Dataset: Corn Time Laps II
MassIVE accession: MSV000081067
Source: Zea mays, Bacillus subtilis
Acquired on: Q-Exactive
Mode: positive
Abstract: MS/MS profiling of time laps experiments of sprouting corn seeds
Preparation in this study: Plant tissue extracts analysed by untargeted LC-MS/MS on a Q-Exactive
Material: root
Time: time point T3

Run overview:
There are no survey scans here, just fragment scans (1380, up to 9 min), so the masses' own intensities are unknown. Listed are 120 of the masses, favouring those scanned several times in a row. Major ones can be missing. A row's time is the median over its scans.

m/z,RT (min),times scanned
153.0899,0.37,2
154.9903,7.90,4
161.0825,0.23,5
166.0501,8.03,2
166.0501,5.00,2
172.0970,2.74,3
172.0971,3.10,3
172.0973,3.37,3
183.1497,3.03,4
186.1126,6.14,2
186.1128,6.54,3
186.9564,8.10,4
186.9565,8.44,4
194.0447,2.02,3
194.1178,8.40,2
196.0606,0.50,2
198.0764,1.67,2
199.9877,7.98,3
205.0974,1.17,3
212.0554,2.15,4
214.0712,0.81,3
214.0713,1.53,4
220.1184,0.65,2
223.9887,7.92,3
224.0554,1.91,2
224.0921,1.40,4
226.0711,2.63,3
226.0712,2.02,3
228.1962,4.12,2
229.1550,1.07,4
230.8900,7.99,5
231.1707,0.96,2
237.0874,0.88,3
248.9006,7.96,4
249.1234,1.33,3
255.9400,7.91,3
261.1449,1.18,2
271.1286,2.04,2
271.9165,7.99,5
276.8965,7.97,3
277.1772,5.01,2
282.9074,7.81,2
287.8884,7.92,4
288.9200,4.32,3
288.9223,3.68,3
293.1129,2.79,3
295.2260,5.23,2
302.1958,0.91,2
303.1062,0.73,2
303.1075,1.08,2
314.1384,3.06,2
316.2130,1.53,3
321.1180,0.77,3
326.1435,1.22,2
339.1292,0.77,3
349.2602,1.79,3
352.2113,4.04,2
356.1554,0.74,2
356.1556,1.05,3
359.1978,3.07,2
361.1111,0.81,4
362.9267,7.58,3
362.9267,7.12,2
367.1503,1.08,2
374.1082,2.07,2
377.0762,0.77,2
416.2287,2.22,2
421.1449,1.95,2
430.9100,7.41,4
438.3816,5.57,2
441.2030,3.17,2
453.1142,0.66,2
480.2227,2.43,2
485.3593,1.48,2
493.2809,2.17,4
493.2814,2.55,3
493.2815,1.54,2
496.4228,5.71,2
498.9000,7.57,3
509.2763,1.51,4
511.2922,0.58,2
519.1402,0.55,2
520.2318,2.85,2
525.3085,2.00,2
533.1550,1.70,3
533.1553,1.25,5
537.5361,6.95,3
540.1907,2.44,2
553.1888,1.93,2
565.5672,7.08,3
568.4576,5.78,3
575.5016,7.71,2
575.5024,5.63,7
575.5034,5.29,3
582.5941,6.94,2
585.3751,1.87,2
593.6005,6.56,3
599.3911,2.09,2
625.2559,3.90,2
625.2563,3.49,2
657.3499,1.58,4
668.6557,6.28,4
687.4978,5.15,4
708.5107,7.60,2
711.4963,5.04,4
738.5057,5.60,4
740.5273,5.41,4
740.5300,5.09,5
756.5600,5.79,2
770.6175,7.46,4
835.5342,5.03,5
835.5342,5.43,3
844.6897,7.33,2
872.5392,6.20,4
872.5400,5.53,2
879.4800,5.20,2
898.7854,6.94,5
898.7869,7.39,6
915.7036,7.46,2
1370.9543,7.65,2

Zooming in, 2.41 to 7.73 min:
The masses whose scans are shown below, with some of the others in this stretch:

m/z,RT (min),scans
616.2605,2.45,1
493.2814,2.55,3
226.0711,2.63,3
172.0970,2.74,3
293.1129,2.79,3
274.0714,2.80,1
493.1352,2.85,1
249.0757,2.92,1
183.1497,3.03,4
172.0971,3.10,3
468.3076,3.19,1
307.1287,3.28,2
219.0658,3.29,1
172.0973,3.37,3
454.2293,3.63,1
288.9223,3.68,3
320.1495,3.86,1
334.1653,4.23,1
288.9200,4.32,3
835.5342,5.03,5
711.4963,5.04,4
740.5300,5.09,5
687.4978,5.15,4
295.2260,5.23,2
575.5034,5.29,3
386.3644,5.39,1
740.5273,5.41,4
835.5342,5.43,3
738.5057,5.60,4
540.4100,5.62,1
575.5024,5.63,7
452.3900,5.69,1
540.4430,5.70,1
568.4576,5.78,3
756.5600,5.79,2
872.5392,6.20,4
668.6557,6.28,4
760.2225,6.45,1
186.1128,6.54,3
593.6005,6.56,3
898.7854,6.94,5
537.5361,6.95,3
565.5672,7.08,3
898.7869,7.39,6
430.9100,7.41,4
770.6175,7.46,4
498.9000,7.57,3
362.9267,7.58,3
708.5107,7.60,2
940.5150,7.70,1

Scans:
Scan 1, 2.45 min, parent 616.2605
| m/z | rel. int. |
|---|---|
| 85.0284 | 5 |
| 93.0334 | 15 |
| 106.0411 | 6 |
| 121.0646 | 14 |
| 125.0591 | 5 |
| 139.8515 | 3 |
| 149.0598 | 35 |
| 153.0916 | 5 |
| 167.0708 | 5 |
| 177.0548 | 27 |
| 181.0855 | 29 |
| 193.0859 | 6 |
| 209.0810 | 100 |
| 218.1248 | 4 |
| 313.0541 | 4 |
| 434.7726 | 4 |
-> Tentatively COc1cc(C(O)C(COC2OC(CO)C(O)C(O)C2O)Oc2c(OC)cc(C=CCO)cc2OC)cc(OC)c1O or a related isomer (C28H38O14, [M+NH4]+).
Peaks:
  85.0284 C4H5O2+
  93.0334 C6H5O+
  121.0646 C8H9O+
  125.0591 C7H9O2+
  149.0598 C9H9O2+
  153.0916 C9H13O2+
  167.0708 C9H11O3+
  177.0548 C10H9O3+
  181.0855 C10H13O3+
  193.0859 C11H13O3+
  209.0810 C11H13O4+
Structure candidates for C28H38O14 [M+NH4]+, most likely first:
  0.07 COc1cc(C(O)C(COC2OC(CO)C(O)C(O)C2O)Oc2c(OC)cc(C=CCO)cc2OC)cc(OC)c1O
  0.04 COc1cc(C=CCO)cc(OC)c1OC(CO)C(O)c1cc(OC)c(OC2OC(CO)C(O)C(O)C2O)c(OC)c1
  0.03 COc1cc(C(O)C(COC2C(O)OC(CO)C(O)C2O)Oc2c(OC)cc(C=CCO)cc2OC)cc(OC)c1O
  0.86 something else

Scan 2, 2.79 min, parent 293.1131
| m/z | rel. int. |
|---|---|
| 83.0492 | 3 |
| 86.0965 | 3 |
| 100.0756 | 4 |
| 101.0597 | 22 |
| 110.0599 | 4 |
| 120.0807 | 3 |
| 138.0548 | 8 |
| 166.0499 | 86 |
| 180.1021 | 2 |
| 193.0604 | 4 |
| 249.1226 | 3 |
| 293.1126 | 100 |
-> Precursor ion composition C14H17N2O5+; no structure assigned.
Peaks:
  100.0756 C5H10NO+ loss of C9H7NO4
  101.0597 C5H9O2+ loss of C9H8N2O3
  110.0599 C6H8NO+ loss of C8H9NO4
  120.0807 C8H10N+ loss of C6H7NO5
  138.0548 C7H8NO2+ loss of C7H9NO3
  166.0499 C8H8NO3+ loss of C6H9NO2
  193.0604 C9H9N2O3+ loss of C5H8O2
  293.1126 precursor

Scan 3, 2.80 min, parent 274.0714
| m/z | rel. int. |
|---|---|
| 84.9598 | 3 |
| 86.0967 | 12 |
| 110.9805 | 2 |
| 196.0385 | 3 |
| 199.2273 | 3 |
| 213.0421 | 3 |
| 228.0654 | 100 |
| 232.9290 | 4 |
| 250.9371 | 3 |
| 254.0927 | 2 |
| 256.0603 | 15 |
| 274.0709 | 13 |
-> Ion formula C14H12NO5+; adduct and structure open.
Peaks:
  228.0654 C13H10NO3+ loss of CH2O2
  256.0603 C14H10NO4+ loss of H2O
  274.0709 precursor

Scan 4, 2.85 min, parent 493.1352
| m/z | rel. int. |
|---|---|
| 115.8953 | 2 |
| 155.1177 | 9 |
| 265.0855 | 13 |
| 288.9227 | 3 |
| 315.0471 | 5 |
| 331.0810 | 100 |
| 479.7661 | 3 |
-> Mass differences fit C6H10O5 to 331.0810. Low-mass fragments fit 155.1177 C8H15N2O+.

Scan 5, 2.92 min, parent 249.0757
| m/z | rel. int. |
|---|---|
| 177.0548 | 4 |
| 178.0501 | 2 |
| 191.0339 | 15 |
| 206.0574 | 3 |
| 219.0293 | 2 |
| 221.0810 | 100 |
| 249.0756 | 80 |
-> Ion formula C13H13O5+; adduct and structure open.
Peaks:
  191.0339 C10H7O4+ loss of C3H6O
  221.0810 C12H13O4+ loss of CO
  249.0756 precursor

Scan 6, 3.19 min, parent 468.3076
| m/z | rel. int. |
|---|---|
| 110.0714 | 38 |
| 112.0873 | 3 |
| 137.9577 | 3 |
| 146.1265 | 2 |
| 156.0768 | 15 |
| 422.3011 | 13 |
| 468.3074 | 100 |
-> Ion formula C24H42N3O6+; adduct and structure open.
Peaks:
  110.0714 C5H8N3+
  112.0873 C5H10N3+
  156.0768 C6H10N3O2+
  422.3011 C23H40N3O4+ loss of CH2O2
  468.3074 precursor
Structure candidates for C24H41N3O6 [M+H]+, most likely first:
  0.10 O=C(O)CCCCCCCCCCCCCCCC(O)C(=O)NC(Cc1cnc[nH]1)C(=O)O (in silico)
  0.05 CCCCCCCCC1OOC(CCCCCCCC(=O)NC(Cc2cnc[nH]2)C(=O)O)O1 (in silico)
  0.85 something else

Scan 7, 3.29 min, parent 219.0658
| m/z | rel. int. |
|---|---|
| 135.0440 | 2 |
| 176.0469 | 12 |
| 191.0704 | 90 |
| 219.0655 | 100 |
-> Likely formula C12H10O4 ([M+H]+, ion C12H11O4+).
Peaks:
  176.0469 C10H8O3+•
  191.0704 C11H11O3+ loss of CO
  219.0655 precursor
Structure candidates for C12H10O4 [M+H]+, most likely first:
  0.09 4-hydroxy-7-methoxy-3-methylnaphthalene-1,2-dione, COc1ccc2c(c1)C(=O)C(=O)C(C)=C2O
  0.05 5-hydroxy-2-methoxy-7-methylnaphthalene-1,4-dione, COC1=CC(=O)c2c(O)cc(C)cc2C1=O
  0.04 8-Hydroxy-2-methoxy-6-methyl-1,4-naphthoquinone, COC1=CC(=O)c2cc(C)cc(O)c2C1=O
  0.82 something else

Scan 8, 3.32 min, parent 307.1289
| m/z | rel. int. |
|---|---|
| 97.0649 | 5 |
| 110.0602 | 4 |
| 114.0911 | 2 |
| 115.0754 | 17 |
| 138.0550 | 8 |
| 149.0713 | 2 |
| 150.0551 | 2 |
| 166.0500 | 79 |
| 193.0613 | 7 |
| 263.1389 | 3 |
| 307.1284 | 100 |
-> Likely formula C15H18N2O5 ([M+H]+, ion C15H19N2O5+). Another ion of the same compound would help confirm this.
Peaks:
  97.0649 C6H9O+
  110.0602 C6H8NO+ loss of C9H11NO4
  115.0754 C6H11O2+ loss of C9H8N2O3
  138.0550 C7H8NO2+ loss of C8H11NO3
  166.0500 C8H8NO3+ loss of C7H11NO2
  193.0613 C9H9N2O3+ loss of C6H10O2
  307.1284 precursor

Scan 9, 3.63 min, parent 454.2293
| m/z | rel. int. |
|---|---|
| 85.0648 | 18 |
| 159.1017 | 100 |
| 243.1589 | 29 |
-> Likely formula C19H32O11 ([M+NH4]+, ion C19H36NO11+).
Peaks:
  85.0648 C5H9O+
  159.1017 C8H15O3+
  243.1589 C13H23O4+

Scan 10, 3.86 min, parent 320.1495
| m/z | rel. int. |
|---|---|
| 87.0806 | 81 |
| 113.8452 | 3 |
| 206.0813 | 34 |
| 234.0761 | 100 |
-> Tentative composition C17H22NO5+.
Peaks:
  87.0806 C5H11O+
  206.0813 C11H12NO3+ loss of C6H10O2
  234.0761 C12H12NO4+ loss of C5H10O

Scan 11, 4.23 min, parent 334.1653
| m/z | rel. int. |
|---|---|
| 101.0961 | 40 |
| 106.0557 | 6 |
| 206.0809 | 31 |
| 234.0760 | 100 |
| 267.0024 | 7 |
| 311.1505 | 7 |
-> Likely formula C18H23NO5 ([M+H]+, ion C18H24NO5+).
Peaks:
  101.0961 C6H13O+
  206.0809 C11H12NO3+ loss of C7H12O2
  234.0760 C12H12NO4+ loss of C6H12O

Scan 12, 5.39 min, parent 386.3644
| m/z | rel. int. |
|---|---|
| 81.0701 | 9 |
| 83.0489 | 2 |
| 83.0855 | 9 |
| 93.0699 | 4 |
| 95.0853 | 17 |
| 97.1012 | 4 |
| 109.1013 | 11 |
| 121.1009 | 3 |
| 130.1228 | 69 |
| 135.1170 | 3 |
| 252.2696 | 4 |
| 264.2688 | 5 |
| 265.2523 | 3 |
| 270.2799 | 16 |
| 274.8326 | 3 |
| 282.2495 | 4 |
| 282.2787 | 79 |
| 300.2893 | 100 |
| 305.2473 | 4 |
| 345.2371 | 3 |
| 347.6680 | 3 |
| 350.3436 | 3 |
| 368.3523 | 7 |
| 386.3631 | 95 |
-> Likely formula C23H47NO3 ([M+H]+, ion C23H48NO3+).
Peaks:
  81.0701 C6H9+
  83.0855 C6H11+
  95.0853 C7H11+
  109.1013 C8H13+
  130.1228 C7H16NO+
  270.2799 C17H36NO+ loss of C6H12O2
  282.2787 C18H36NO+ loss of C5H12O2
  300.2893 C18H38NO2+ loss of C5H10O
  368.3523 C23H46NO2+ loss of H2O
  386.3631 precursor

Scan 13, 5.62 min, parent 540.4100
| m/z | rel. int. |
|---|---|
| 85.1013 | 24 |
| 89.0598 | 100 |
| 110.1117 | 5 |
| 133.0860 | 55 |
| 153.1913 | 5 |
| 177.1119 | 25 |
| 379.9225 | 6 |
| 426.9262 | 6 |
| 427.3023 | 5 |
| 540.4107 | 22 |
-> Tentative composition C27H58NO9+.
Peaks:
  85.1013 C6H13+
  89.0598 C4H9O2+
  133.0860 C6H13O3+
  177.1119 C8H17O4+
  540.4107 precursor

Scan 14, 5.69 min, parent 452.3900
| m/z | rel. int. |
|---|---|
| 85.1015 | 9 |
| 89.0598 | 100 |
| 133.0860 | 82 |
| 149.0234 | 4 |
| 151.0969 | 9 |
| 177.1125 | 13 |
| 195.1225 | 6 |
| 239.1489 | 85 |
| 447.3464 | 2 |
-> Low-mass fragments fit 133.0860 C6H13O3+, 89.0598 C4H9O2+, 85.1015 C6H13+. Commonly read as 133.0860 (polyethylene glycol unit), 89.0598 (polyethylene glycol unit), though other structures fit.

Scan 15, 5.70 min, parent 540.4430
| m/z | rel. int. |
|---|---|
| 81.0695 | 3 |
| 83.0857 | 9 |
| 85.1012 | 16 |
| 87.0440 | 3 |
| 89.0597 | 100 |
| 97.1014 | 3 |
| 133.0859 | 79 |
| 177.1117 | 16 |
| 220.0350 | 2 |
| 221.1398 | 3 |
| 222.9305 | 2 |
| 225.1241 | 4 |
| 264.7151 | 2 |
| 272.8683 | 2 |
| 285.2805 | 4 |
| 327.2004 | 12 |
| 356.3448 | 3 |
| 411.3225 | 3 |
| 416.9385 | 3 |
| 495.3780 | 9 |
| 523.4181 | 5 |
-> Low-mass fragments fit 133.0859 C6H13O3+, 89.0597 C4H9O2+, 85.1012 C6H13+, 83.0857 C6H11+. Commonly read as 133.0859 (polyethylene glycol unit), 89.0597 (polyethylene glycol unit), though other structures fit.

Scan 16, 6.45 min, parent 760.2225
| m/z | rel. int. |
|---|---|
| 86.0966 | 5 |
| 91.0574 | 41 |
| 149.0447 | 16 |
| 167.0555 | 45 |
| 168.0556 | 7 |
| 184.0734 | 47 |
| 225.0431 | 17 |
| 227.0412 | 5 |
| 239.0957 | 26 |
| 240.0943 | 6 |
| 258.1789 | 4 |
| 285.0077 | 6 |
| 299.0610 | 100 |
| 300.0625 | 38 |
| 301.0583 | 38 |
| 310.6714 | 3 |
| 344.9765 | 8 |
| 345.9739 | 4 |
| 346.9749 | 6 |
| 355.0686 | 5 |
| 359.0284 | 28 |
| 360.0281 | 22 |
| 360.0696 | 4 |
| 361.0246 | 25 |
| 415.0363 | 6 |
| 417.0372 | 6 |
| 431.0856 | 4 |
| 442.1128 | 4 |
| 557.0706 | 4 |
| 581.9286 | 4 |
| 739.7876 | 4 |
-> Likely siloxane background ion.

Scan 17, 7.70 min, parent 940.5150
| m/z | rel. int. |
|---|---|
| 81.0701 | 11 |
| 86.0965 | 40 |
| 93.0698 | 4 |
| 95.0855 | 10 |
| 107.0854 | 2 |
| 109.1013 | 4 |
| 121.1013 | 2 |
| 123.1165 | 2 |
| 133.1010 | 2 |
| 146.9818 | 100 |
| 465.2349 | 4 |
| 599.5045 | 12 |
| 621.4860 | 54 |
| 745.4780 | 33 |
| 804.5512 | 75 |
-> Low-mass fragments fit 95.0855 C7H11+, 86.0965 C5H12N+, 81.0701 C6H9+. Commonly read as 86.0965 (leucine or isoleucine immonium), though other structures fit.

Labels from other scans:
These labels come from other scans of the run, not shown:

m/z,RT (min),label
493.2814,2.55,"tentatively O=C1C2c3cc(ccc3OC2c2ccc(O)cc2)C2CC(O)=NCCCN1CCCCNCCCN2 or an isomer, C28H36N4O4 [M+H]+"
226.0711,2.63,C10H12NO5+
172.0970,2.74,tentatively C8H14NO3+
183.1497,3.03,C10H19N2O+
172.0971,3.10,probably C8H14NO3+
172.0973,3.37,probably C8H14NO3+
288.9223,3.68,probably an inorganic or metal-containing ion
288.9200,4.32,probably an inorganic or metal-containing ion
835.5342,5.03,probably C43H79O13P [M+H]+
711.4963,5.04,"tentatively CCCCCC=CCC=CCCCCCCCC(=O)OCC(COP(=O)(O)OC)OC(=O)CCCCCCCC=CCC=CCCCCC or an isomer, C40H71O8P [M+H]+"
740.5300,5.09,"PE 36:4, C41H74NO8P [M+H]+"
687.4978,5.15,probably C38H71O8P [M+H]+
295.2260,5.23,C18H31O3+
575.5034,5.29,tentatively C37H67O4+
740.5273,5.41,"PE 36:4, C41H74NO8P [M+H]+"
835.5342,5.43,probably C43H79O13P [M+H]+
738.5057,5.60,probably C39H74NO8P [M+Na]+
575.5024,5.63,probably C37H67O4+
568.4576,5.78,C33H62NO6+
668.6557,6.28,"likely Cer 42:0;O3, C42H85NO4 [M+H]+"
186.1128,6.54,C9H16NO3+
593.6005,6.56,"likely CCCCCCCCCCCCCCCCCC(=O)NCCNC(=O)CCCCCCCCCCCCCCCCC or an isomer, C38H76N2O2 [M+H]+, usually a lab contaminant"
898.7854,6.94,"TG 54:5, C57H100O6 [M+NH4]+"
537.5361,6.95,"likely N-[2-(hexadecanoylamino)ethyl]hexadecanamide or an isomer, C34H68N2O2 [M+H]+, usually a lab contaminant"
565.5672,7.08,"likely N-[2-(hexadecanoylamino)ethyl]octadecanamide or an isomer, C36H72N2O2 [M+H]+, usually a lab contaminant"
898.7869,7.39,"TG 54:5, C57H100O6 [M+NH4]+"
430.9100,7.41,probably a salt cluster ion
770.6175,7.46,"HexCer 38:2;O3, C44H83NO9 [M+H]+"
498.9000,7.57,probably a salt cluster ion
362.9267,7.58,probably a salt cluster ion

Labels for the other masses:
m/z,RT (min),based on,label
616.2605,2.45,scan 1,"tentatively COc1cc(C(O)C(COC2OC(CO)C(O)C(O)C2O)Oc2c(OC)cc(C=CCO)cc2OC)cc(OC)c1O or an isomer, C28H38O14 [M+NH4]+"
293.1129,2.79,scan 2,C14H17N2O5+
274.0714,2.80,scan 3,C14H12NO5+
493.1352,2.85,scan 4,no label
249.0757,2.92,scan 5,C13H13O5+
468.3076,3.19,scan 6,C24H42N3O6+
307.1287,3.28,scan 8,probably C15H18N2O5 [M+H]+
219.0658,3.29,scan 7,probably C12H10O4 [M+H]+
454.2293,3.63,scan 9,probably C19H32O11 [M+NH4]+
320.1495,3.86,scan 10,tentatively C17H22NO5+
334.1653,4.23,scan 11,probably C18H23NO5 [M+H]+
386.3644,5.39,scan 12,probably C23H47NO3 [M+H]+
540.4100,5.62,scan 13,tentatively C27H58NO9+
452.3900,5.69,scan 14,no label
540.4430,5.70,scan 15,no label
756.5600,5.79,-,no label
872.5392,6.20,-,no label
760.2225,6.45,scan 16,probably a siloxane background ion
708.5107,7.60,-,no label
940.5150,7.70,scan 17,no label